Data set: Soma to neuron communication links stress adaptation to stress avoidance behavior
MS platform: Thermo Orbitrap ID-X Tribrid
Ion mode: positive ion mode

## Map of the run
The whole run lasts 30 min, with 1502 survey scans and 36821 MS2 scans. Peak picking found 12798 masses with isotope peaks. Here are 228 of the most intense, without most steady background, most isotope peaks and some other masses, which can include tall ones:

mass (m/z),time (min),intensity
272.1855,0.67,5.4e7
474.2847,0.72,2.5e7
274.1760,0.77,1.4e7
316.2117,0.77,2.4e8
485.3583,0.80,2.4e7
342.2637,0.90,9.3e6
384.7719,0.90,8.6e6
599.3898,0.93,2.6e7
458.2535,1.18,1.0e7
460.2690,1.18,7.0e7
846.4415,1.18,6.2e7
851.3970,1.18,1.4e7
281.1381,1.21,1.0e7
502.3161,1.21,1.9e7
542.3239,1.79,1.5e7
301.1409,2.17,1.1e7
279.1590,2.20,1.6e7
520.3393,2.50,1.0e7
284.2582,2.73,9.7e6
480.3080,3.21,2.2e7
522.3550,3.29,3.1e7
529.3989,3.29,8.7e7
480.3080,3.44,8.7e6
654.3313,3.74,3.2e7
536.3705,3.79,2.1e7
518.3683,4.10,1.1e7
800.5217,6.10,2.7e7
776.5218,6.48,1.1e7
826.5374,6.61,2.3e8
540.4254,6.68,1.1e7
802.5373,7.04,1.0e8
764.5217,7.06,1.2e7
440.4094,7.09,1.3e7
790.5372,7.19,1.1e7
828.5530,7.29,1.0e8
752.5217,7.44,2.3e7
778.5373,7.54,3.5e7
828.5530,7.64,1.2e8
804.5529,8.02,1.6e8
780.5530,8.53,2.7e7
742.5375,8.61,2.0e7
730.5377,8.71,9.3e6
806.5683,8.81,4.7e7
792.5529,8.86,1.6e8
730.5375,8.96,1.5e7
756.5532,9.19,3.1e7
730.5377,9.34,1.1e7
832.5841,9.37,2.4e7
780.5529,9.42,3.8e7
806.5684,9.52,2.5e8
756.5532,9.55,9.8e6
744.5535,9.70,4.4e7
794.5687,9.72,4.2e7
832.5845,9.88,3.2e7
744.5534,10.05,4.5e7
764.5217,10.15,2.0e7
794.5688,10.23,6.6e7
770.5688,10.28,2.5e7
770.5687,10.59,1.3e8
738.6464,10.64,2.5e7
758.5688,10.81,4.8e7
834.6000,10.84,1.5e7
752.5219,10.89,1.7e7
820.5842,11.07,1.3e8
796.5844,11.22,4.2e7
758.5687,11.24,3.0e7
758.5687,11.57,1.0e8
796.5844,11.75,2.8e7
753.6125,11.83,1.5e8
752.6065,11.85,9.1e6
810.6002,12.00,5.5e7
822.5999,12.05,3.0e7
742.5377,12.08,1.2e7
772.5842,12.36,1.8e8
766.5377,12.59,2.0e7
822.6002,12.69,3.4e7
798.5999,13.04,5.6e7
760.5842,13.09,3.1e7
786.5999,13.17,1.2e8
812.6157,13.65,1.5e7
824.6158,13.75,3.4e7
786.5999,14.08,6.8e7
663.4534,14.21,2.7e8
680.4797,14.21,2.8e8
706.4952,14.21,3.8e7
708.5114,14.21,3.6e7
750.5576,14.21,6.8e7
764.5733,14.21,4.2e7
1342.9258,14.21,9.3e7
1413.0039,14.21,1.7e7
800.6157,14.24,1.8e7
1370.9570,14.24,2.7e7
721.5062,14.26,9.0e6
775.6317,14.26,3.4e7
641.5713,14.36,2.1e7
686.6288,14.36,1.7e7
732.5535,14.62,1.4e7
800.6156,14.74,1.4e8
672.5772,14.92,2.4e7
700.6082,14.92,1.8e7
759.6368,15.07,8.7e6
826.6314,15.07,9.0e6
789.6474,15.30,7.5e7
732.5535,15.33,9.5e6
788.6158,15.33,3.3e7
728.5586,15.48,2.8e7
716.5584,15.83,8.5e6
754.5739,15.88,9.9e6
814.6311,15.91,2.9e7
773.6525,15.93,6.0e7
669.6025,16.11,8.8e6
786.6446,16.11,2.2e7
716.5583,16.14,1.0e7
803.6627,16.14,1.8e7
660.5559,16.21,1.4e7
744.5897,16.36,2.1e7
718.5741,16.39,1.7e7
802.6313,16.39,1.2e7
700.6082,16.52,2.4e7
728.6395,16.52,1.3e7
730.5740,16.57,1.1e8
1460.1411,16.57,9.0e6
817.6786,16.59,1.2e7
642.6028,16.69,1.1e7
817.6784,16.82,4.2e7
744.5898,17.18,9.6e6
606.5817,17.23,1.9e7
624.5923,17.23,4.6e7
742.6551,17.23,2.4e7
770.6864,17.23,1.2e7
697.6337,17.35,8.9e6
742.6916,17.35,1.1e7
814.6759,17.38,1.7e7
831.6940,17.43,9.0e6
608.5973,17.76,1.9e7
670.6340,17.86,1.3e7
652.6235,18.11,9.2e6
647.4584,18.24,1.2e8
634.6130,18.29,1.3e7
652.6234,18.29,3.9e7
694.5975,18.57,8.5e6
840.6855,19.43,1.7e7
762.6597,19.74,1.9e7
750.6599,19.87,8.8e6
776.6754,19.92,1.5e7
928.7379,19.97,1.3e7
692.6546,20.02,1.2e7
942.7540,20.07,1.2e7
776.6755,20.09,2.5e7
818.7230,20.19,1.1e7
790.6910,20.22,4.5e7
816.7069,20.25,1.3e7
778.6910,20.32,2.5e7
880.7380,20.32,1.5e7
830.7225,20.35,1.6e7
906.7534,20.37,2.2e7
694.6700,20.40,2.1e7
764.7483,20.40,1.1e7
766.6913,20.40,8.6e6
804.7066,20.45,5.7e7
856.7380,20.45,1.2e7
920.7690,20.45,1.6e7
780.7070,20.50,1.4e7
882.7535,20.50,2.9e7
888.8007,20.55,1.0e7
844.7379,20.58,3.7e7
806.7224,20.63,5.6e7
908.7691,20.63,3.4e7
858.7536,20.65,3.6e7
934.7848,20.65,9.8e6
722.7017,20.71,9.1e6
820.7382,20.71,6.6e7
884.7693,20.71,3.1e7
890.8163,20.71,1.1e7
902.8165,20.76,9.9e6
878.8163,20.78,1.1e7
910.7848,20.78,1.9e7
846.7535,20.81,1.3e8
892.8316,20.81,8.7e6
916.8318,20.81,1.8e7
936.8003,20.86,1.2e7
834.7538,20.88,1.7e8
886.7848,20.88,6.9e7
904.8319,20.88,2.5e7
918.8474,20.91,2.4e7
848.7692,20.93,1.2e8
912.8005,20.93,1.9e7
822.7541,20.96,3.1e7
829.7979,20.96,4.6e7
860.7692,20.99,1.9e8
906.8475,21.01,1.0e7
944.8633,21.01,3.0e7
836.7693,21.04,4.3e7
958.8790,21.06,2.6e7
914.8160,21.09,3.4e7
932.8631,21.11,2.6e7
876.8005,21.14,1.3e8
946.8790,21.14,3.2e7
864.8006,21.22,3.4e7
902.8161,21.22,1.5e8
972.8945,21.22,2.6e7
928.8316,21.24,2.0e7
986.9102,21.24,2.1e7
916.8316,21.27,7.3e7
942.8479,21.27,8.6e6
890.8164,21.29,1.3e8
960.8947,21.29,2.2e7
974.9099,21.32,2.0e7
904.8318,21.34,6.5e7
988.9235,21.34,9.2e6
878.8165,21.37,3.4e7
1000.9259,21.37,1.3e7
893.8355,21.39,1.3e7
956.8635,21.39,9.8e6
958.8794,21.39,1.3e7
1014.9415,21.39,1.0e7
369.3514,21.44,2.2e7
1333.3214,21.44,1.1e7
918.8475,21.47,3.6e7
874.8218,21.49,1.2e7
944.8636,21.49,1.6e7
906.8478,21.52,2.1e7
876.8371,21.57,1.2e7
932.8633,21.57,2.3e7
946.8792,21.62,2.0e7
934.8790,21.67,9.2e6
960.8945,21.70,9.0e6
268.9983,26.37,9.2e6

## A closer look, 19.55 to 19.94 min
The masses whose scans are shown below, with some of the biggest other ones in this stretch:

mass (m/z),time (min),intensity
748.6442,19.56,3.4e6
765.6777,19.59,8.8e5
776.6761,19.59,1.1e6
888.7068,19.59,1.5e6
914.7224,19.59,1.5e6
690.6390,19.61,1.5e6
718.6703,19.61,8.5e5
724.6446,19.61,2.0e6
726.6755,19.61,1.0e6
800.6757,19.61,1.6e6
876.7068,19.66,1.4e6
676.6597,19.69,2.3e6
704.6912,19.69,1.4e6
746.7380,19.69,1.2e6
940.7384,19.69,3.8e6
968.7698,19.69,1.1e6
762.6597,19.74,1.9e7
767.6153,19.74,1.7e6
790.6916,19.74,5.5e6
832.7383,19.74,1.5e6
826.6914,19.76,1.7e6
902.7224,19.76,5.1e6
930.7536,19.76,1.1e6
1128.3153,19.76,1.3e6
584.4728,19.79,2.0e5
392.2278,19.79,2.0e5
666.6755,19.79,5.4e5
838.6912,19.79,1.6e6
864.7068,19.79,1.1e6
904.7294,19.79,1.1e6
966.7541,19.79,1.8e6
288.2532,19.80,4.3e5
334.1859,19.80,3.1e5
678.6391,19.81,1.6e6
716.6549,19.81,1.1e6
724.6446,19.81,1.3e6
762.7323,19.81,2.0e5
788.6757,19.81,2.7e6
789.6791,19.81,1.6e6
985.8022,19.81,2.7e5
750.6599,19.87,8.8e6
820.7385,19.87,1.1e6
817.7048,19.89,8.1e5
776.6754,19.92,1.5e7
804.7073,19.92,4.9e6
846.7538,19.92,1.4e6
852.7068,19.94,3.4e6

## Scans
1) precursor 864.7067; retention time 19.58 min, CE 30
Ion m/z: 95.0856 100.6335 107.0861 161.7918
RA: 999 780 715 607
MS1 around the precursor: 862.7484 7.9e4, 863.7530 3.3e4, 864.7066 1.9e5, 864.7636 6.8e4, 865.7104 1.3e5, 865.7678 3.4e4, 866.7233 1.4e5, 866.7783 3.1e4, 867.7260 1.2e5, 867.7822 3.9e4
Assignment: Tentative composition C55H94NO6+.
Peak assignments:
- 95.0856 = C7H11+
- 107.0861 = C8H11+

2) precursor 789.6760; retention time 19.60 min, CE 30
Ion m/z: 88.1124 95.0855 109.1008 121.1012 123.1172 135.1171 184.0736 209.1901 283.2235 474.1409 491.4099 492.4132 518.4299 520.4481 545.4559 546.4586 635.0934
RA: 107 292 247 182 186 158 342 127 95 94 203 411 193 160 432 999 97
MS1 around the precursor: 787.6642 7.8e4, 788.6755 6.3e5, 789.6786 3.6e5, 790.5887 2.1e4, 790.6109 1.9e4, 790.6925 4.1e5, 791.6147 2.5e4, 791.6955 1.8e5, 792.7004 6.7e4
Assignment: Fragments with one fitting formula: 121.1012 C9H13+, 109.1008 C8H13+, 95.0855 C7H11+, 88.1124 C5H14N+. Formula: undetermined. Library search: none.

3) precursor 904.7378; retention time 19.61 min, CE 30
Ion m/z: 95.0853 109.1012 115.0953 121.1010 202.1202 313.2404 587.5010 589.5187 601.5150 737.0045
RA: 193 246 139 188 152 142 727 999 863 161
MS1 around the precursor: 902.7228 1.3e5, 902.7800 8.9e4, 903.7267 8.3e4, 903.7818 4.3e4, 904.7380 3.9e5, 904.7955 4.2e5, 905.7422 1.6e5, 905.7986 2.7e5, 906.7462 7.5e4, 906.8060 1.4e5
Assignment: Tentative composition C58H98NO6+. The spectrum may be mixed.
Peak assignments:
- 95.0853 = C7H11+
- 109.1012 = C8H13+
- 121.1010 = C9H13+
- 587.5010 = C38H67O4+
- 589.5187 = C38H69O4+

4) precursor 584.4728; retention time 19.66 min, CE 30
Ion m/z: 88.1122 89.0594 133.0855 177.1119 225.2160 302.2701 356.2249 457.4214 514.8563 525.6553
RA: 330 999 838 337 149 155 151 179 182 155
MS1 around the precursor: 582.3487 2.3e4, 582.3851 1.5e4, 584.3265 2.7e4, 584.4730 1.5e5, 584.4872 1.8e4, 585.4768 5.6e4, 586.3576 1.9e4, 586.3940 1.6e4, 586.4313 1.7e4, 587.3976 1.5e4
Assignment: Composition C30H66NO9+; not identified further. Estimated probability 0.97.
Peak assignments:
- 89.0594 = C4H9O2+
- 133.0855 = C6H13O3+
- 177.1119 = C8H17O4+

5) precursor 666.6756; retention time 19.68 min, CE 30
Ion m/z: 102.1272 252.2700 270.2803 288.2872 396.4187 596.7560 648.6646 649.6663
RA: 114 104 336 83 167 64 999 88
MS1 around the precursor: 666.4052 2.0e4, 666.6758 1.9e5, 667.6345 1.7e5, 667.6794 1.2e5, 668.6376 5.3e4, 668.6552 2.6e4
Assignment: Ion C43H88NO3+, likely [M+H]+ of C43H87NO3; structure open. Estimated probability 1.00. Class: Sphingolipids.
Peak assignments:
- 102.1272 = C6H16N+
- 396.4187 = C26H54NO+
- 648.6646 = C43H86NO2+ (H2O lost)

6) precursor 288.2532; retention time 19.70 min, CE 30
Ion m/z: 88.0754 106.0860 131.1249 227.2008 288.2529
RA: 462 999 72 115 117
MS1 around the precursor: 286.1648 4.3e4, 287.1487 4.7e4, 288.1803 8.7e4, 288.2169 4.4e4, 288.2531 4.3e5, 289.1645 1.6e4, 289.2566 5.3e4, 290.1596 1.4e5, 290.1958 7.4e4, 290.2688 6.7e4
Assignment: Lauryl diethanolamide, CCCCCCCCCCCC(=O)N(CCO)CCO or a close isomer (C16H33NO3, [M+H]+). Estimated probability 0.99.
Peak assignments:
- 88.0754 = C4H10NO+
- 106.0860 = C4H12NO2+
- 227.2008 = C14H27O2+ (C2H7NO lost)
- 288.2529 = C16H34NO3+ (precursor)
Structure candidates for C16H33NO3 [M+H]+, most likely first:
- Lauryl diethanolamide, CCCCCCCCCCCC(=O)N(CCO)CCO: 16%
- none of these: 84%

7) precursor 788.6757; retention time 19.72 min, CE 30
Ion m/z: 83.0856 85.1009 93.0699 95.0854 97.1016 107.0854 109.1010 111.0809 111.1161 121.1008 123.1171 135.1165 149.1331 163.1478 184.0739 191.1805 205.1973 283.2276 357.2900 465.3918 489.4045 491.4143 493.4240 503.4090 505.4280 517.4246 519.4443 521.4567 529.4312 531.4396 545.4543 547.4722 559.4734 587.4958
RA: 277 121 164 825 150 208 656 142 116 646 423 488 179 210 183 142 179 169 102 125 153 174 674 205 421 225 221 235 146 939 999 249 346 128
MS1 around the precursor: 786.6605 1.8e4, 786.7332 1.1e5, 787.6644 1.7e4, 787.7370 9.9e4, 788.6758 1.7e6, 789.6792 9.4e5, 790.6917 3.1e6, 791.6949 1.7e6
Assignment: Lipid: TG 46:4 (C49H86O6, [M+NH4]+). Sum composition; the individual chains are not resolved.
Peak assignments:
- 83.0856 = C6H11+
- 85.1009 = C6H13+
- 93.0699 = C7H9+
- 95.0854 = C7H11+
- 97.1016 = C7H13+
- 107.0854 = C8H11+
- 109.1010 = C8H13+
- 111.0809 = C7H11O+
- 111.1161 = C8H15+
- 121.1008 = C9H13+
- 123.1171 = C9H15+
- 135.1165 = C10H15+
- 149.1331 = C11H17+
- 163.1478 = C12H19+
- 465.3918 = C29H53O4+
- 493.4240 = C31H57O4+
- 503.4090 = C32H55O4+
- 517.4246 = C33H57O4+
- 521.4567 = C33H61O4+
- 531.4396 = C34H59O4+
- 545.4543 = C35H61O4+
- 547.4722 = C35H63O4+

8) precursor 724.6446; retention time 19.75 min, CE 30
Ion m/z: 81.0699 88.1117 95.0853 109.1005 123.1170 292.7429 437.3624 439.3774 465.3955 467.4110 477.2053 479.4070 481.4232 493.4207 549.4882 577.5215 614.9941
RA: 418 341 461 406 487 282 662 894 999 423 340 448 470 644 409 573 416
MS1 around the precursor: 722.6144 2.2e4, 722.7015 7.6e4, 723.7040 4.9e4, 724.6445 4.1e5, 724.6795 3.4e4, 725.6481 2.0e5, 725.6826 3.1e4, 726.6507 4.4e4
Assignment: Composition C44H86NO6+; not identified further. Estimated probability 1.00.
Peak assignments:
- 81.0699 = C6H9+
- 95.0853 = C7H11+
- 109.1005 = C8H13+
- 123.1170 = C9H15+
- 437.3624 = C27H49O4+
- 439.3774 = C27H51O4+
- 481.4232 = C30H57O4+
- 549.4882 = C35H65O4+

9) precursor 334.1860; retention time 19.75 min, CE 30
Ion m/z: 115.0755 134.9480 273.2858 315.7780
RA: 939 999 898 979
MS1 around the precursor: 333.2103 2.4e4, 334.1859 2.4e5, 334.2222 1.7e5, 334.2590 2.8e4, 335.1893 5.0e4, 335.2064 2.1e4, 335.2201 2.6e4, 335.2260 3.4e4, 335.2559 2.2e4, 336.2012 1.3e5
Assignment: Tentative composition C15H28NO7+. A better scan would help confirm this. Much of the strong signal is not assigned to this ion.

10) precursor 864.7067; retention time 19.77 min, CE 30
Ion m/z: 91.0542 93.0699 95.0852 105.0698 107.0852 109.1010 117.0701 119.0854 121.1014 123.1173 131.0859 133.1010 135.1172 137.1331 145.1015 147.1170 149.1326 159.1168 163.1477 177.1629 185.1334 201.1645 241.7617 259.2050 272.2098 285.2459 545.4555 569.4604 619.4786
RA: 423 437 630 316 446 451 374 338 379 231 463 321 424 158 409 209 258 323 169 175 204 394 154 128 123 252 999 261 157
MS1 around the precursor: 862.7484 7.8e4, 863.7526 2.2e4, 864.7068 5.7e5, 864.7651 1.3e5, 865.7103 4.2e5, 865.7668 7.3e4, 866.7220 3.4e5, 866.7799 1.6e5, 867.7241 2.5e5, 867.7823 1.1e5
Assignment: Tentative composition C55H94NO6+.
Peak assignments:
- 91.0542 = C7H7+
- 93.0699 = C7H9+
- 95.0852 = C7H11+
- 105.0698 = C8H9+
- 107.0852 = C8H11+
- 109.1010 = C8H13+
- 117.0701 = C9H9+
- 119.0854 = C9H11+
- 121.1014 = C9H13+
- 123.1173 = C9H15+
- 131.0859 = C10H11+
- 133.1010 = C10H13+
- 135.1172 = C10H15+
- 137.1331 = C10H17+
- 145.1015 = C11H13+
- 147.1170 = C11H15+
- 149.1326 = C11H17+
- 159.1168 = C12H15+
- 163.1477 = C12H19+
- 177.1629 = C13H21+
- 259.2050 = C18H27O+
- 545.4555 = C35H61O4+
- 619.4786 = C37H65NO6+•

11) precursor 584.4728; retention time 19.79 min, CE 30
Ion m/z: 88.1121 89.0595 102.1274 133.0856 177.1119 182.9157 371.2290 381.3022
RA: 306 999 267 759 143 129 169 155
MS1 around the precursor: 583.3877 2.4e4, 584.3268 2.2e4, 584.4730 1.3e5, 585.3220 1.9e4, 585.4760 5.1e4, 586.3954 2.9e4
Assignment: Composition C30H66NO9+; not identified further. Estimated probability 0.97.
Peak assignments:
- 89.0595 = C4H9O2+
- 133.0856 = C6H13O3+
- 177.1119 = C8H17O4+

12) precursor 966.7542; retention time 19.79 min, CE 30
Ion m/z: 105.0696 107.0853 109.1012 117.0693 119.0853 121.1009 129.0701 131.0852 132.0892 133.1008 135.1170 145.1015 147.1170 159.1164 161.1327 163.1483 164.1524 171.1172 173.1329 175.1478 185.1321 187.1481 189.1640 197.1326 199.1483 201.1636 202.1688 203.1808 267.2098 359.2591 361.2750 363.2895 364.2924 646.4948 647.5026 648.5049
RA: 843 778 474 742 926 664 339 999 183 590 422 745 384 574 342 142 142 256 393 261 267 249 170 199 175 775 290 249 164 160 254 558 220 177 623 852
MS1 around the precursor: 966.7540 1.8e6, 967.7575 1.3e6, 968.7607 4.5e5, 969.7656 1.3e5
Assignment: Composition C63H100NO6+; not identified further. Estimated probability 1.00.
Peak assignments:
- 105.0696 = C8H9+
- 107.0853 = C8H11+
- 109.1012 = C8H13+
- 117.0693 = C9H9+
- 119.0853 = C9H11+
- 121.1009 = C9H13+
- 129.0701 = C10H9+
- 131.0852 = C10H11+
- 133.1008 = C10H13+
- 135.1170 = C10H15+
- 145.1015 = C11H13+
- 147.1170 = C11H15+
- 159.1164 = C12H15+
- 161.1327 = C12H17+
- 163.1483 = C12H19+
- 171.1172 = C13H15+
- 173.1329 = C13H17+
- 175.1478 = C13H19+
- 185.1321 = C14H17+
- 187.1481 = C14H19+
- 189.1640 = C14H21+
- 197.1326 = C15H17+
- 199.1483 = C15H19+
- 201.1636 = C15H21+
- 267.2098 = C20H27+
- 359.2591 = C26H33N+•
- 361.2750 = C26H35N+•
- 363.2895 = C23H39O3+
- 646.4948 = C43H66O4+•
- 647.5026 = C43H67O4+

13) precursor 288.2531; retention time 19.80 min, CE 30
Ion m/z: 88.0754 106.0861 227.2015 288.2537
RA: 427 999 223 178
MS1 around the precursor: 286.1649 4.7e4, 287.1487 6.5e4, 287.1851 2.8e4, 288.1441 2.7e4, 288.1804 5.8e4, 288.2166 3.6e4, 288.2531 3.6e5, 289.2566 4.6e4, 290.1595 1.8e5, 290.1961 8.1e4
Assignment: Lauryl diethanolamide, CCCCCCCCCCCC(=O)N(CCO)CCO or a close isomer (C16H33NO3, [M+H]+). Estimated probability 0.99.
Peak assignments:
- 88.0754 = C4H10NO+
- 106.0861 = C4H12NO2+
- 288.2537 = C16H34NO3+ (precursor)
Structure candidates for C16H33NO3 [M+H]+, most likely first:
- Lauryl diethanolamide, CCCCCCCCCCCC(=O)N(CCO)CCO: 16%
- none of these: 84%

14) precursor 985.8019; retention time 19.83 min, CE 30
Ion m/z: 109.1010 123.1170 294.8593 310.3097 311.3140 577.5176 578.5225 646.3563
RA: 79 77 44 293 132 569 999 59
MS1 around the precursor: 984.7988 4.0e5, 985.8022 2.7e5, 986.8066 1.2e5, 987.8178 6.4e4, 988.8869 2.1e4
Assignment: Composition C57H111NO9P+; not identified further. The selected precursor is its M+1 isotope peak.

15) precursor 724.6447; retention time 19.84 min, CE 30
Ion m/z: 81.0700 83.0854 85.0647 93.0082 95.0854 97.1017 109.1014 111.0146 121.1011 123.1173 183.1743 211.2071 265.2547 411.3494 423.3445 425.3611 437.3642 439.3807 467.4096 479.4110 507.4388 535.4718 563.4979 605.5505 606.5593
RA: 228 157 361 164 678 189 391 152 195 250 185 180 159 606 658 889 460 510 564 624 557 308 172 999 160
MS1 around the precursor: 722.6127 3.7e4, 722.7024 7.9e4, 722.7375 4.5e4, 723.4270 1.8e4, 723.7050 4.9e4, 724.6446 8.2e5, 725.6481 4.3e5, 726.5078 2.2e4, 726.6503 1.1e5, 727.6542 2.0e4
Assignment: triacylglycerol; TG 41:1; C44H82O6; [M+NH4]+.
Peak assignments:
- 81.0700 = C6H9+
- 83.0854 = C6H11+
- 85.0647 = C5H9O+
- 95.0854 = C7H11+
- 97.1017 = C7H13+
- 109.1014 = C8H13+
- 121.1011 = C9H13+
- 123.1173 = C9H15+
- 183.1743 = C12H23O+
- 425.3611 = C26H49O4+
- 467.4096 = C29H55O4+
- 507.4388 = C32H59O4+
- 535.4718 = C34H63O4+
- 605.5505 = C39H73O4+
- 606.5593 = C42H72NO+

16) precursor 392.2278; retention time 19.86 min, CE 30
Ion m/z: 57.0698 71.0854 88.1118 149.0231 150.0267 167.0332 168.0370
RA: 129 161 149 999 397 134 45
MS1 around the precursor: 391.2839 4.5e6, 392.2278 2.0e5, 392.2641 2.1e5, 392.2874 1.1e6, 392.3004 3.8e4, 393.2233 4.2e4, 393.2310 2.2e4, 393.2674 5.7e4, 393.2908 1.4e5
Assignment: Tentative composition C18H34NO8+. This spectrum alone may not be enough to confirm it. Estimated probability 0.66. The spectrum may be mixed.
Peak assignments:
- 57.0698 = C4H9+
- 71.0854 = C5H11+
- 149.0231 = C8H5O3+
- 167.0332 = C8H7O4+

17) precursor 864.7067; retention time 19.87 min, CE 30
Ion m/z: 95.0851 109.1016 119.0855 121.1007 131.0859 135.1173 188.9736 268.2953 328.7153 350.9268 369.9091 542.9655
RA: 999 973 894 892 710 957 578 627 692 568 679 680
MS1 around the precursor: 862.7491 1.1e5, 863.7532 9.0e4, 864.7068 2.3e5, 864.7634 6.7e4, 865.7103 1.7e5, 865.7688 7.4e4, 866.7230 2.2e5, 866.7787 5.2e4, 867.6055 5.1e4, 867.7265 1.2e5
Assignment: Tentative composition C55H94NO6+. Estimated probability 0.68.
Peak assignments:
- 95.0851 = C7H11+
- 109.1016 = C8H13+
- 119.0855 = C9H11+
- 121.1007 = C9H13+
- 131.0859 = C10H11+
- 135.1173 = C10H15+

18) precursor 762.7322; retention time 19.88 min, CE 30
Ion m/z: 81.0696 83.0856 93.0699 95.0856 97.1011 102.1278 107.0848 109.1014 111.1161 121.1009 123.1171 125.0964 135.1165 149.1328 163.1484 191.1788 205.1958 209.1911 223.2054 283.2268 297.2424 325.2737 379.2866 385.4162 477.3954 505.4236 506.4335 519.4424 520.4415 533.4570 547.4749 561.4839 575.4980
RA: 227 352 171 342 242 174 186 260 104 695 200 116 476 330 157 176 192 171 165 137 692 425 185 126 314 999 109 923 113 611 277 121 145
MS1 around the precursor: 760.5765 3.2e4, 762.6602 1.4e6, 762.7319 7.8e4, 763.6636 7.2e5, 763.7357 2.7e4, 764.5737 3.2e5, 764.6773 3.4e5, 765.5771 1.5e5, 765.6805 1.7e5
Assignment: Fragments with one fitting formula: 135.1165 C10H15+, 121.1009 C9H13+, 109.1014 C8H13+, 102.1278 C6H16N+, 97.1011 C7H13+, 95.0856 C7H11+, 93.0699 C7H9+, 83.0856 C6H11+, 81.0696 C6H9+. Formula: undetermined. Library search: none. The spectrum may be mixed.

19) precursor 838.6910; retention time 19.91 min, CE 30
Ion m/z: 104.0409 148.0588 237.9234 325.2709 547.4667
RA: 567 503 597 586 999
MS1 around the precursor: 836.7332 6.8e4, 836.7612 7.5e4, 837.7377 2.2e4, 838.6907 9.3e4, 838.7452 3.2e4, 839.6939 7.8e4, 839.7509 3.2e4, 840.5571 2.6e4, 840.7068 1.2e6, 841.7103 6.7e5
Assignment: Tentative composition C53H92NO6+. A better scan would help confirm this. Much of the strong signal is not assigned to this ion.

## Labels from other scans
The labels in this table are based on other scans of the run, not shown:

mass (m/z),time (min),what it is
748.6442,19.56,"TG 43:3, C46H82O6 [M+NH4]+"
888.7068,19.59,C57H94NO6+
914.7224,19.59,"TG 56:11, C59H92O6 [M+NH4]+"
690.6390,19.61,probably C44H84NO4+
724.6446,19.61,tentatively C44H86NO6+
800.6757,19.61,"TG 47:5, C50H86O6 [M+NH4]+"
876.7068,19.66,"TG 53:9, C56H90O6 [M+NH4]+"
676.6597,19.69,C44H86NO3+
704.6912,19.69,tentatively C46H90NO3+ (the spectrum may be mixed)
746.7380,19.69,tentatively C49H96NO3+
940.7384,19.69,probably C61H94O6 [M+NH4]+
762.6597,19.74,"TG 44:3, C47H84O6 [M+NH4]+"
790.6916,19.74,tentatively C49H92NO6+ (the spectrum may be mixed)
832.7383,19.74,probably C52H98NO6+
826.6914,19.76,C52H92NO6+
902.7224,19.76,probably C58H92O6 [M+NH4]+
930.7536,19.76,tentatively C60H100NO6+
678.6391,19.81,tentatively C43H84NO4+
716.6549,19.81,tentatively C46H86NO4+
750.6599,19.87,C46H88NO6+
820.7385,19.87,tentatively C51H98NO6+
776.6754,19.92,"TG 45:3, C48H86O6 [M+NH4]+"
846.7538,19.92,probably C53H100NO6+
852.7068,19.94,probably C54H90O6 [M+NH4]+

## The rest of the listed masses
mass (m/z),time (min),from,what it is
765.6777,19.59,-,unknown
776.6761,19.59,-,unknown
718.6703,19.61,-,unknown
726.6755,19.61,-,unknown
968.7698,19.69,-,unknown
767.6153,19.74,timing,probably [M+Na]+ of the molecule that gives 762.6597 (TG 44:3)
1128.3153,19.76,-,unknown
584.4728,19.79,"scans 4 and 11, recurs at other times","C30H66NO9+ (perhaps background, or a peak's tail)"
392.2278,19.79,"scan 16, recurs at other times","tentatively C18H34NO8+ (the spectrum may be mixed) (perhaps background, or a peak's tail)"
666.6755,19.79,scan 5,probably C43H87NO3 [M+H]+
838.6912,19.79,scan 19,tentatively C53H92NO6+ (the spectrum may be mixed)
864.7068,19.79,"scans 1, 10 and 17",tentatively C55H94NO6+
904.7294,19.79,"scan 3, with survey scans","probably an isotope peak of 902.7224, and not the ion that its scan alone suggests"
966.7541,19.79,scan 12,C63H100NO6+
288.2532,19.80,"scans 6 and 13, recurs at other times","Lauryl diethanolamide or an isomer, C16H33NO3 [M+H]+, usually a lab contaminant (perhaps background, or a peak's tail)"
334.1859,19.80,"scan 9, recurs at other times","tentatively C15H28NO7+ (the spectrum may be mixed) (perhaps background, or a peak's tail)"
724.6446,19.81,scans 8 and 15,"TG 41:1, C44H82O6 [M+NH4]+"
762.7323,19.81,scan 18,unknown
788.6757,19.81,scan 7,"TG 46:4, C49H86O6 [M+NH4]+"
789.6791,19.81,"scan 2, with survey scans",probably an isotope peak of 788.6757
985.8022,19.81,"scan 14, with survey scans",probably an isotope peak of 984.7987
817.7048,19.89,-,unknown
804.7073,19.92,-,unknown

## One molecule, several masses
- At 19.74 min, 2 masses probably come from one molecule, TG 44:3 (C47H84O6): 762.6597 [M+NH4]+ and 767.6153 [M+Na]+.